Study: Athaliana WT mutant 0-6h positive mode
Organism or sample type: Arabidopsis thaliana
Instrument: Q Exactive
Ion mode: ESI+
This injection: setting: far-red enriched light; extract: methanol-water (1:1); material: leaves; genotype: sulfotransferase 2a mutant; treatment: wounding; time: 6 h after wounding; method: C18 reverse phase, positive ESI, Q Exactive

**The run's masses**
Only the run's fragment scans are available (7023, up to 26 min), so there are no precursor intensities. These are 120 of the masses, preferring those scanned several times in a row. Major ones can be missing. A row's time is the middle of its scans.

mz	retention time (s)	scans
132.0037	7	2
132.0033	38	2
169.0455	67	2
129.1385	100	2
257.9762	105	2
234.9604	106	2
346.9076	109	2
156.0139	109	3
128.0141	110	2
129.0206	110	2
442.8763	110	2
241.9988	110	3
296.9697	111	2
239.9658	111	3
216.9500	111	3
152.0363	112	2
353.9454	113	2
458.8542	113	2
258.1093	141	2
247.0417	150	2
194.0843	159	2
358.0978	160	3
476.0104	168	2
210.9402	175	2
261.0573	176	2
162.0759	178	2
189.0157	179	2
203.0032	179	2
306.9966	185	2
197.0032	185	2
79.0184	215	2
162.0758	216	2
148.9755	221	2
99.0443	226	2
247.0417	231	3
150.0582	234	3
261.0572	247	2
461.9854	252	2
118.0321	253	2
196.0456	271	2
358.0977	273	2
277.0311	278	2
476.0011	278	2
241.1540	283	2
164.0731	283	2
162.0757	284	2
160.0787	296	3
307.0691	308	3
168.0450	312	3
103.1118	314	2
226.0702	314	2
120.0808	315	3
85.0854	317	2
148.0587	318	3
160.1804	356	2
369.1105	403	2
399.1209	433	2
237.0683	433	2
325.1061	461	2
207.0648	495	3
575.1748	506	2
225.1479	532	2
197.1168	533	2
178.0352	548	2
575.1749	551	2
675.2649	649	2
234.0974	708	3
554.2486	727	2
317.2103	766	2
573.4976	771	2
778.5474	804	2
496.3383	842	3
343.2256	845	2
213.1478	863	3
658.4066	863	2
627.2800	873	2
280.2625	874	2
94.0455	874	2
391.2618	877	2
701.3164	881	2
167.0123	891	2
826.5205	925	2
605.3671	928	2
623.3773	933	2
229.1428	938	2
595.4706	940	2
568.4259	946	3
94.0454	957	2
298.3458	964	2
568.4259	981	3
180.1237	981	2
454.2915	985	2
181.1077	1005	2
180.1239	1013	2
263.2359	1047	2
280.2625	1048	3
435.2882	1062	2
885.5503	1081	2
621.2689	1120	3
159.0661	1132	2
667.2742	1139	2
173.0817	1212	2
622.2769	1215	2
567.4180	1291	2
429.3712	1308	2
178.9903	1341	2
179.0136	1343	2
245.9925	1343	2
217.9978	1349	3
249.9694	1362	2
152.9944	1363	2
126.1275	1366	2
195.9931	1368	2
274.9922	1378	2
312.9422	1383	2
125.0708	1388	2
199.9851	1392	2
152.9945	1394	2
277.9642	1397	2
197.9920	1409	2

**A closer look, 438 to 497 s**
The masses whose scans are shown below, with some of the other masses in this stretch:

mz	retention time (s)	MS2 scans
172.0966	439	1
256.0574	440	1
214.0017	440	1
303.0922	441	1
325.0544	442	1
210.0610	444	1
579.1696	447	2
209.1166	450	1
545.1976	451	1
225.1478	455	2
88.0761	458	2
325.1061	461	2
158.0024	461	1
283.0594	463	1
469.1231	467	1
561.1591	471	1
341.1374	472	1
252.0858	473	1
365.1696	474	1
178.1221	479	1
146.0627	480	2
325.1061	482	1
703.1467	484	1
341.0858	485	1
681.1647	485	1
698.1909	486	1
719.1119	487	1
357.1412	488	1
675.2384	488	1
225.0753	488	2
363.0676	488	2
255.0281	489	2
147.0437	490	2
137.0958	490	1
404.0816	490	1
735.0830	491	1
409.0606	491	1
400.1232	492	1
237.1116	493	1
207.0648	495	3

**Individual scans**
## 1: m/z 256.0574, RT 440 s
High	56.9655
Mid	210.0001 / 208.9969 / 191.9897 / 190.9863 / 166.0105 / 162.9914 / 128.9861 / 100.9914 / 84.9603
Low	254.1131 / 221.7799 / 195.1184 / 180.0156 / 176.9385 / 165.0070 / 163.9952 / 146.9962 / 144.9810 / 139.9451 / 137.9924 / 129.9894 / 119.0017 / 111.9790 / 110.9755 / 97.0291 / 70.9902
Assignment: Composition C9H15KNO5+; not identified further. Another ion of the same compound would help confirm this. Much of the strong signal is not assigned to this ion.

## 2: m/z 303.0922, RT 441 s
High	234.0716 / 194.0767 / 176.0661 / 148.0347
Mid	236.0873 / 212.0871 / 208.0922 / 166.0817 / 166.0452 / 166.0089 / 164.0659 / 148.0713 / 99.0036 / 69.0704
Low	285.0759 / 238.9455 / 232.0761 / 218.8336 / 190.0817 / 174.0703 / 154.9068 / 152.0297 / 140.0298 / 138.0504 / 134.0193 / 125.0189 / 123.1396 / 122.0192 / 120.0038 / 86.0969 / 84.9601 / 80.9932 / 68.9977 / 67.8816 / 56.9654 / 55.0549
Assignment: By mass alone: 86.0969 C5H12N+, 69.0704 C5H9+. Formula candidates: C12H20N2O3PS+, score 0.34. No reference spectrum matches.

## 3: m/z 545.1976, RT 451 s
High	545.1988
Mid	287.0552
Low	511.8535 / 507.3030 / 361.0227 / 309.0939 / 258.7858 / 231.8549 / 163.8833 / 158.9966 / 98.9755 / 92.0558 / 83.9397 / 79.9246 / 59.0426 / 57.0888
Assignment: Tentative composition C26H34NaO11+.

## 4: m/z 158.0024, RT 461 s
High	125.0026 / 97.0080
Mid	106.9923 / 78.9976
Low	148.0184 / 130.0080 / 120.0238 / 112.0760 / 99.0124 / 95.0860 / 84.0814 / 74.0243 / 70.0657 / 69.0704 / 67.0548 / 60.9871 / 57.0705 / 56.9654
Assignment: No formula scored well. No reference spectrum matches.

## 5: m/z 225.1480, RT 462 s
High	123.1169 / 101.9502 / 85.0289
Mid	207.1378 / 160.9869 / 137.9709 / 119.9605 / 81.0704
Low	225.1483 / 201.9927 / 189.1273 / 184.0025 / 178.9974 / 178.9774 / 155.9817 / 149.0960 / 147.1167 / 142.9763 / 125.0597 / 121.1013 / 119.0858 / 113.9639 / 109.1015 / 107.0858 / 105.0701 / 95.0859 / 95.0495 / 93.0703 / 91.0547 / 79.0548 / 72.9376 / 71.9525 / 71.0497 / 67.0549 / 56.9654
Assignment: Likely formula C13H20O3 ([M+H]+, ion C13H21O3+).
Annotated peaks: m/z 67.0549 C5H7+ (loss of C8H14O3); m/z 79.0548 C6H7+ (loss of C7H14O3); m/z 81.0704 C6H9+ (loss of C7H12O3); m/z 85.0289 C4H5O2+ (loss of C9H16O); m/z 91.0547 C7H7+ (loss of C6H14O3); m/z 93.0703 C7H9+ (loss of C6H12O3); m/z 95.0859 C7H11+ (loss of C6H10O3); m/z 105.0701 C8H9+ (loss of C5H12O3); m/z 109.1015 C8H13+ (loss of C5H8O3); m/z 119.0858 C9H11+ (loss of C4H10O3); m/z 121.1013 C9H13+ (loss of C4H8O3); m/z 123.1169 C9H15+ (loss of C4H6O3); m/z 125.0597 C7H9O2+ (loss of C6H12O); m/z 149.0960 C10H13O+ (loss of C3H8O2); m/z 207.1378 C13H19O2+ (loss of H2O); m/z 225.1483 precursor

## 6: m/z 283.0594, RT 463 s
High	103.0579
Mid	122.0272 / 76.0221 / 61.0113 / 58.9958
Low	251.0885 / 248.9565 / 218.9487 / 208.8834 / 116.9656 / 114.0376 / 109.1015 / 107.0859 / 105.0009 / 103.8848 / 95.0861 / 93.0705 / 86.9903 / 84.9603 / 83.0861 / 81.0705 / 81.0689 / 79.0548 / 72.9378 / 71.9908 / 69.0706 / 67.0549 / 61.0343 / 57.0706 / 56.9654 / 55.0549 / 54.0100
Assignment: By mass alone: 95.0861 C7H11+, 81.0705 C6H9+, 67.0549 C5H7+, 55.0549 C4H7+. Formula candidates: C8H15N2O7S+, score 0.13. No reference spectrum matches.

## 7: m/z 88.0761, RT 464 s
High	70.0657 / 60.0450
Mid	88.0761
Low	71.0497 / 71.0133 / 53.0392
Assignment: Likely formula C4H9NO ([M+H]+, ion C4H10NO+).
Chance of each structure for C4H9NO [M+H]+: N-ethylacetamide, CCNC(C)=O, p=0.41; 3-methylazetidin-2-ol, CC1CNC1O, p=0.06; 1-methylazetidin-2-ol, CN1CCC1O, p=0.06; 2-methylazetidin-2-ol, CC1(O)CCN1, p=0.04; other, p=0.43
Annotated peaks: m/z 60.0450 C2H6NO+ (loss of C2H4); m/z 70.0657 C4H8N+ (loss of H2O); m/z 71.0497 C4H7O+ (loss of NH3); m/z 88.0761 precursor

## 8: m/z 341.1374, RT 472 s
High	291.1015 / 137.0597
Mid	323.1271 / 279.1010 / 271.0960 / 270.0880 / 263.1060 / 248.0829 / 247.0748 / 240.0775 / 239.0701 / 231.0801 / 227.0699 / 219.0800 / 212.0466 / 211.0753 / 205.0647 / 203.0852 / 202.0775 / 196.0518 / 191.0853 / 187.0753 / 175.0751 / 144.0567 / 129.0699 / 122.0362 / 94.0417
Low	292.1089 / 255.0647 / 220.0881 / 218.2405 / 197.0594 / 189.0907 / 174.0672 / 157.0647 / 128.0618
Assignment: Composition C20H21O5+; not identified further.
Annotated peaks: m/z 94.0417 C6H6O+•; m/z 122.0362 C7H6O2+•; m/z 129.0699 C10H9+; m/z 137.0597 C8H9O2+; m/z 144.0567 C10H8O+•; m/z 157.0647 C11H9O+ (loss of C9H12O4); m/z 175.0751 C11H11O2+ (loss of C9H10O3); m/z 187.0753 C12H11O2+ (loss of C8H10O3); m/z 189.0907 C12H13O2+ (loss of C8H8O3); m/z 191.0853 C15H11+ (loss of C5H10O5); m/z 196.0518 C13H8O2+•; m/z 197.0594 C13H9O2+ (loss of C7H12O3); m/z 202.0775 C16H10+•; m/z 203.0852 C16H11+ (loss of C4H10O5); m/z 205.0647 C15H9O+ (loss of C5H12O4); m/z 211.0753 C14H11O2+ (loss of C6H10O3); m/z 212.0466 C13H8O3+•; m/z 219.0800 C16H11O+ (loss of C4H10O4); m/z 227.0699 C14H11O3+ (loss of C6H10O2); m/z 231.0801 C17H11O+; m/z 239.0701 C15H11O3+ (loss of C5H10O2); m/z 247.0748 C17H11O2+; m/z 248.0829 C17H12O2+•; m/z 255.0647 C15H11O4+ (loss of C5H10O); m/z 271.0960 C16H15O4+ (loss of C4H6O); m/z 279.1010 C18H15O3+ (loss of C2H6O2); m/z 291.1015 C19H15O3+; m/z 323.1271 C20H19O4+ (loss of H2O)

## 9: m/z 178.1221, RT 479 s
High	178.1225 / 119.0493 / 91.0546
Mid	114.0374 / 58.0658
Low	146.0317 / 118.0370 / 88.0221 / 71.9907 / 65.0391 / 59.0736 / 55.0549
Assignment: Composition C11H16NO+; not identified further.
Chance of each structure for C11H16NO [M]+: trimethyl-(2-oxo-1-phenylethyl)azanium, C[N+](C)(C)C(C=O)c1ccccc1, p=0.09; (4-formylphenyl)methyl-trimethylazanium, C[N+](C)(C)Cc1ccc(C=O)cc1, p=0.09; trimethyl(phenacyl)azanium, C[N+](C)(C)CC(=O)c1ccccc1, p=0.07; other, p=0.75
Annotated peaks: m/z 58.0658 C3H8N+ (loss of C8H8O); m/z 91.0546 C7H7+ (loss of C4H9NO); m/z 119.0493 C8H7O+ (loss of C3H9N); m/z 178.1225 precursor

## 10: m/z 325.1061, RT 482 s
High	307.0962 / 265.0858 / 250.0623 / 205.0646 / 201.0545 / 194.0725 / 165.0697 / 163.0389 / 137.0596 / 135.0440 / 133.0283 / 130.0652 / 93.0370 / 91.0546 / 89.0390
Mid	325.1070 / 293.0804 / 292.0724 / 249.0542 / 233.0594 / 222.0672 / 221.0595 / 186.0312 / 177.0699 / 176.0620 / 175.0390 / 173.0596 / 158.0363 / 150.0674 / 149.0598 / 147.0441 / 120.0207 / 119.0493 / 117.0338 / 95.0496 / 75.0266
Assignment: Composition C19H17O5+; not identified further.
Annotated peaks: m/z 89.0390 C7H5+; m/z 91.0546 C7H7+; m/z 95.0496 C6H7O+; m/z 117.0338 C8H5O+; m/z 119.0493 C8H7O+; m/z 120.0207 C7H4O2+•; m/z 133.0283 C8H5O2+ (loss of C11H12O3); m/z 135.0440 C8H7O2+ (loss of C11H10O3); m/z 137.0596 C8H9O2+ (loss of C11H8O3); m/z 147.0441 C9H7O2+ (loss of C10H10O3); m/z 149.0598 C9H9O2+ (loss of C10H8O3); m/z 150.0674 C9H10O2+•; m/z 158.0363 C10H6O2+•; m/z 163.0389 C9H7O3+ (loss of C10H10O2); m/z 165.0697 C13H9+ (loss of C6H8O5); m/z 173.0596 C11H9O2+ (loss of C8H8O3); m/z 175.0390 C10H7O3+ (loss of C9H10O2); m/z 176.0620 C14H8+•; m/z 177.0699 C14H9+ (loss of C5H8O5); m/z 186.0312 C11H6O3+•; m/z 194.0725 C14H10O+•; m/z 201.0545 C12H9O3+ (loss of C7H8O2); m/z 205.0646 C15H9O+ (loss of C4H8O4); m/z 221.0595 C15H9O2+ (loss of C4H8O3); m/z 222.0672 C15H10O2+•; m/z 233.0594 C16H9O2+ (loss of C3H8O3); m/z 249.0542 C16H9O3+ (loss of C3H8O2); m/z 250.0623 C16H10O3+•; m/z 265.0858 C17H13O3+ (loss of C2H4O2); m/z 292.0724 C18H12O4+•; m/z 293.0804 C18H13O4+ (loss of CH4O); m/z 307.0962 C19H15O4+ (loss of H2O); m/z 325.1070 precursor

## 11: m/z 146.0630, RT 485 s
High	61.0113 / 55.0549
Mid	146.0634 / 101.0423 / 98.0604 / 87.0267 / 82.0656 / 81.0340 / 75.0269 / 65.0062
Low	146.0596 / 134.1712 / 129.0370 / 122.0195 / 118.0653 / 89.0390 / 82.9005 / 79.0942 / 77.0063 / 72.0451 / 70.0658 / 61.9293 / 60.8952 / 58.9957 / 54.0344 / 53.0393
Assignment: Composition C6H12NOS+; not identified further. Class: Sulfoxides.
Annotated peaks: m/z 53.0393 C4H5+ (loss of C2H7NOS); m/z 54.0344 C3H4N+ (loss of C3H8OS); m/z 55.0549 C4H7+ (loss of C2H5NOS); m/z 58.9957 C2H3S+ (loss of C4H9NO); m/z 61.0113 C2H5S+ (loss of C4H7NO); m/z 65.0062 CH5OS+ (loss of C5H7N); m/z 70.0658 C4H8N+ (loss of C2H4OS); m/z 75.0269 C3H7S+ (loss of C3H5NO); m/z 81.0340 C5H5O+; m/z 82.0656 C5H8N+ (loss of CH4OS); m/z 87.0267 C4H7S+ (loss of C2H5NO); m/z 98.0604 C5H8NO+ (loss of CH4S); m/z 101.0423 C5H9S+ (loss of CH3NO); m/z 129.0370 C6H9OS+ (loss of NH3); m/z 146.0634 precursor

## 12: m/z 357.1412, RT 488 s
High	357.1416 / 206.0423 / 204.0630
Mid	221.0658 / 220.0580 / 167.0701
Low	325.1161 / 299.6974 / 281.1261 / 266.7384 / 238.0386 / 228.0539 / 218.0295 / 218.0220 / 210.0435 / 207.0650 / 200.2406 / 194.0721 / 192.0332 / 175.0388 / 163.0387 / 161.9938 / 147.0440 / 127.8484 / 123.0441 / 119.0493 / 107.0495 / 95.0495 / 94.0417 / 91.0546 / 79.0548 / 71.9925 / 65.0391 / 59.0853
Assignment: By mass alone: 91.0546 C7H7+. No formula scored well. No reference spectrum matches.

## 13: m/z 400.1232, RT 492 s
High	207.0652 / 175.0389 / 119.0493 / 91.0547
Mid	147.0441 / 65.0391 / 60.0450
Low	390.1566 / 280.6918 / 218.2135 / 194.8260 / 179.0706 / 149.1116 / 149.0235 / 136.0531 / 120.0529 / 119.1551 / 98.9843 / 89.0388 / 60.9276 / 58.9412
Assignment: Likely formula C17H21NO10 ([M+H]+, ion C17H22NO10+).
Annotated peaks: m/z 60.0450 C2H6NO+; m/z 65.0391 C5H5+; m/z 89.0388 C7H5+; m/z 91.0547 C7H7+; m/z 119.0493 C8H7O+; m/z 147.0441 C9H7O2+; m/z 149.0235 C8H5O3+; m/z 175.0389 C10H7O3+; m/z 179.0706 C10H11O3+; m/z 207.0652 C11H11O4+ (loss of C6H11NO6)

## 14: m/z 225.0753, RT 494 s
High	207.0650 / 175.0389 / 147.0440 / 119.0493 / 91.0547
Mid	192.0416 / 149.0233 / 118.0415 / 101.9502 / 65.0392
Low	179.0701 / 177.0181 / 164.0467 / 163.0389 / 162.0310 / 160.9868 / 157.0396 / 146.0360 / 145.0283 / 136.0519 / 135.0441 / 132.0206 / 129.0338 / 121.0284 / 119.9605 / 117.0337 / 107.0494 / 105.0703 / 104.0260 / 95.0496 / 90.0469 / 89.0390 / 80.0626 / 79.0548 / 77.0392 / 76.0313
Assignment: C11H12O5, seen as [M+H]+. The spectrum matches Sinapic acid, COc1cc(C=CC(=O)O)cc(OC)c1O (MSI level 2). Compound class: Cinnamic acids and derivatives.
Annotated peaks: m/z 65.0392 C5H5+ (loss of C6H8O5); m/z 79.0548 C6H7+ (loss of C5H6O5); m/z 89.0390 C7H5+ (loss of C4H8O5); m/z 91.0547 C7H7+ benzyl/tropylium; m/z 95.0496 C6H7O+ (loss of C5H6O4); m/z 107.0494 C7H7O+ (loss of C4H6O4); m/z 117.0337 C8H5O+ (loss of C3H8O4); m/z 118.0415 C8H6O+•; m/z 119.0493 C8H7O+ (loss of C3H6O4); m/z 121.0284 C7H5O2+ (loss of C4H8O3); m/z 129.0338 C9H5O+; m/z 135.0441 C8H7O2+ (loss of C3H6O3); m/z 145.0283 C9H5O2+; m/z 147.0440 C9H7O2+ coumaroyl acylium; m/z 149.0233 C8H5O3+ (loss of C3H8O2); m/z 163.0389 C9H7O3+ caffeoyl acylium; m/z 175.0389 C10H7O3+; m/z 177.0181 C9H5O4+; m/z 179.0701 C10H11O3+ (loss of CH2O2); m/z 192.0416 C10H8O4+•; m/z 207.0650 C11H11O4+ (loss of H2O)

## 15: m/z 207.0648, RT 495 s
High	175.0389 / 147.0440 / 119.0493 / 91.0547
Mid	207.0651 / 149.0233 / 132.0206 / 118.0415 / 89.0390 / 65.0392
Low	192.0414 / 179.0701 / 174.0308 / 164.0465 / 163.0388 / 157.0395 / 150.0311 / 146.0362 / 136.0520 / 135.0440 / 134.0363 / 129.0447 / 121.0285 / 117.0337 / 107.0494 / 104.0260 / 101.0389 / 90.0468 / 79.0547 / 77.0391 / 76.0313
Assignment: Composition C11H11O4+; not identified further. Class: Cinnamic acids and derivatives.
Annotated peaks: m/z 65.0392 C5H5+ (loss of C6H6O4); m/z 89.0390 C7H5+ (loss of C4H6O4); m/z 91.0547 C7H7+ (loss of C4H4O4); m/z 117.0337 C8H5O+ (loss of C3H6O3); m/z 118.0415 C8H6O+•; m/z 119.0493 C8H7O+ (loss of C3H4O3); m/z 121.0285 C7H5O2+ (loss of C4H6O2); m/z 135.0440 C8H7O2+ (loss of C3H4O2); m/z 147.0440 C9H7O2+ (loss of C2H4O2); m/z 149.0233 C8H5O3+ (loss of C3H6O); m/z 175.0389 C10H7O3+ (loss of CH4O); m/z 179.0701 C10H11O3+ (loss of CO); m/z 207.0651 precursor

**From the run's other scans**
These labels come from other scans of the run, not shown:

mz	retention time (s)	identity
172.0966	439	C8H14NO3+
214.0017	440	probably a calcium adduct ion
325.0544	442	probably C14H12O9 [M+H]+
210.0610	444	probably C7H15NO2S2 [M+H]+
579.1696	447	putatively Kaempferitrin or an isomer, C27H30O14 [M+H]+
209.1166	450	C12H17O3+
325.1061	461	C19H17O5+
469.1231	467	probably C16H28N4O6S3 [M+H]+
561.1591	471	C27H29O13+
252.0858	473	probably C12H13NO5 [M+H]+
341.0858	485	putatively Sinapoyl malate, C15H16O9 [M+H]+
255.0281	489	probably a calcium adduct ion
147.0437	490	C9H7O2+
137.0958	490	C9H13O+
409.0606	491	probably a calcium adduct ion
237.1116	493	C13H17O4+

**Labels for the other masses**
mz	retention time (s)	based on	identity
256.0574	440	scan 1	probably C9H15KNO5+ (the spectrum may be mixed)
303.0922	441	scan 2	not assigned
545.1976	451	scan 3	tentatively C26H34NaO11+
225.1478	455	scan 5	probably C13H20O3 [M+H]+
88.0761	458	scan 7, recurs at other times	probably C4H9NO [M+H]+ (perhaps background, or a peak's tail)
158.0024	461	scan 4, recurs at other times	not assigned (perhaps background, or a peak's tail)
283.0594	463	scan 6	not assigned
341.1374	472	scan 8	C20H21O5+
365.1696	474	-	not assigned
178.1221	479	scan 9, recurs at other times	C11H16NO+ (perhaps background, or a peak's tail)
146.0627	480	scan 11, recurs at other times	C6H12NOS+ (perhaps background, or a peak's tail)
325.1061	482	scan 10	C19H17O5+
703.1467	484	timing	probably [2M+Na]+ of the molecule that gives 341.0858 (putatively Sinapoyl malate)
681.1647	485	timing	probably [2M+H]+ of the molecule that gives 341.0858 (putatively Sinapoyl malate)
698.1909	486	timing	probably [2M+NH4]+ of the molecule that gives 341.0858 (putatively Sinapoyl malate)
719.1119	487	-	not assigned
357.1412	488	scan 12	not assigned
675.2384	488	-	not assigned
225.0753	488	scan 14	putatively Sinapic acid, C11H12O5 [M+H]+
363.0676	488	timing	probably [M+Na]+ of the molecule that gives 341.0858 (putatively Sinapoyl malate)
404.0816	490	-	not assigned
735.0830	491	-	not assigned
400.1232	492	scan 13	probably C17H21NO10 [M+H]+
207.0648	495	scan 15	C11H11O4+

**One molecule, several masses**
- At 485 s, 5 masses probably come from one molecule, putatively Sinapoyl malate (C15H16O9): 341.0858 [M+H]+, 363.0676 [M+Na]+, 681.1647 [2M+H]+, 703.1467 [2M+Na]+ and 698.1909 [2M+NH4]+.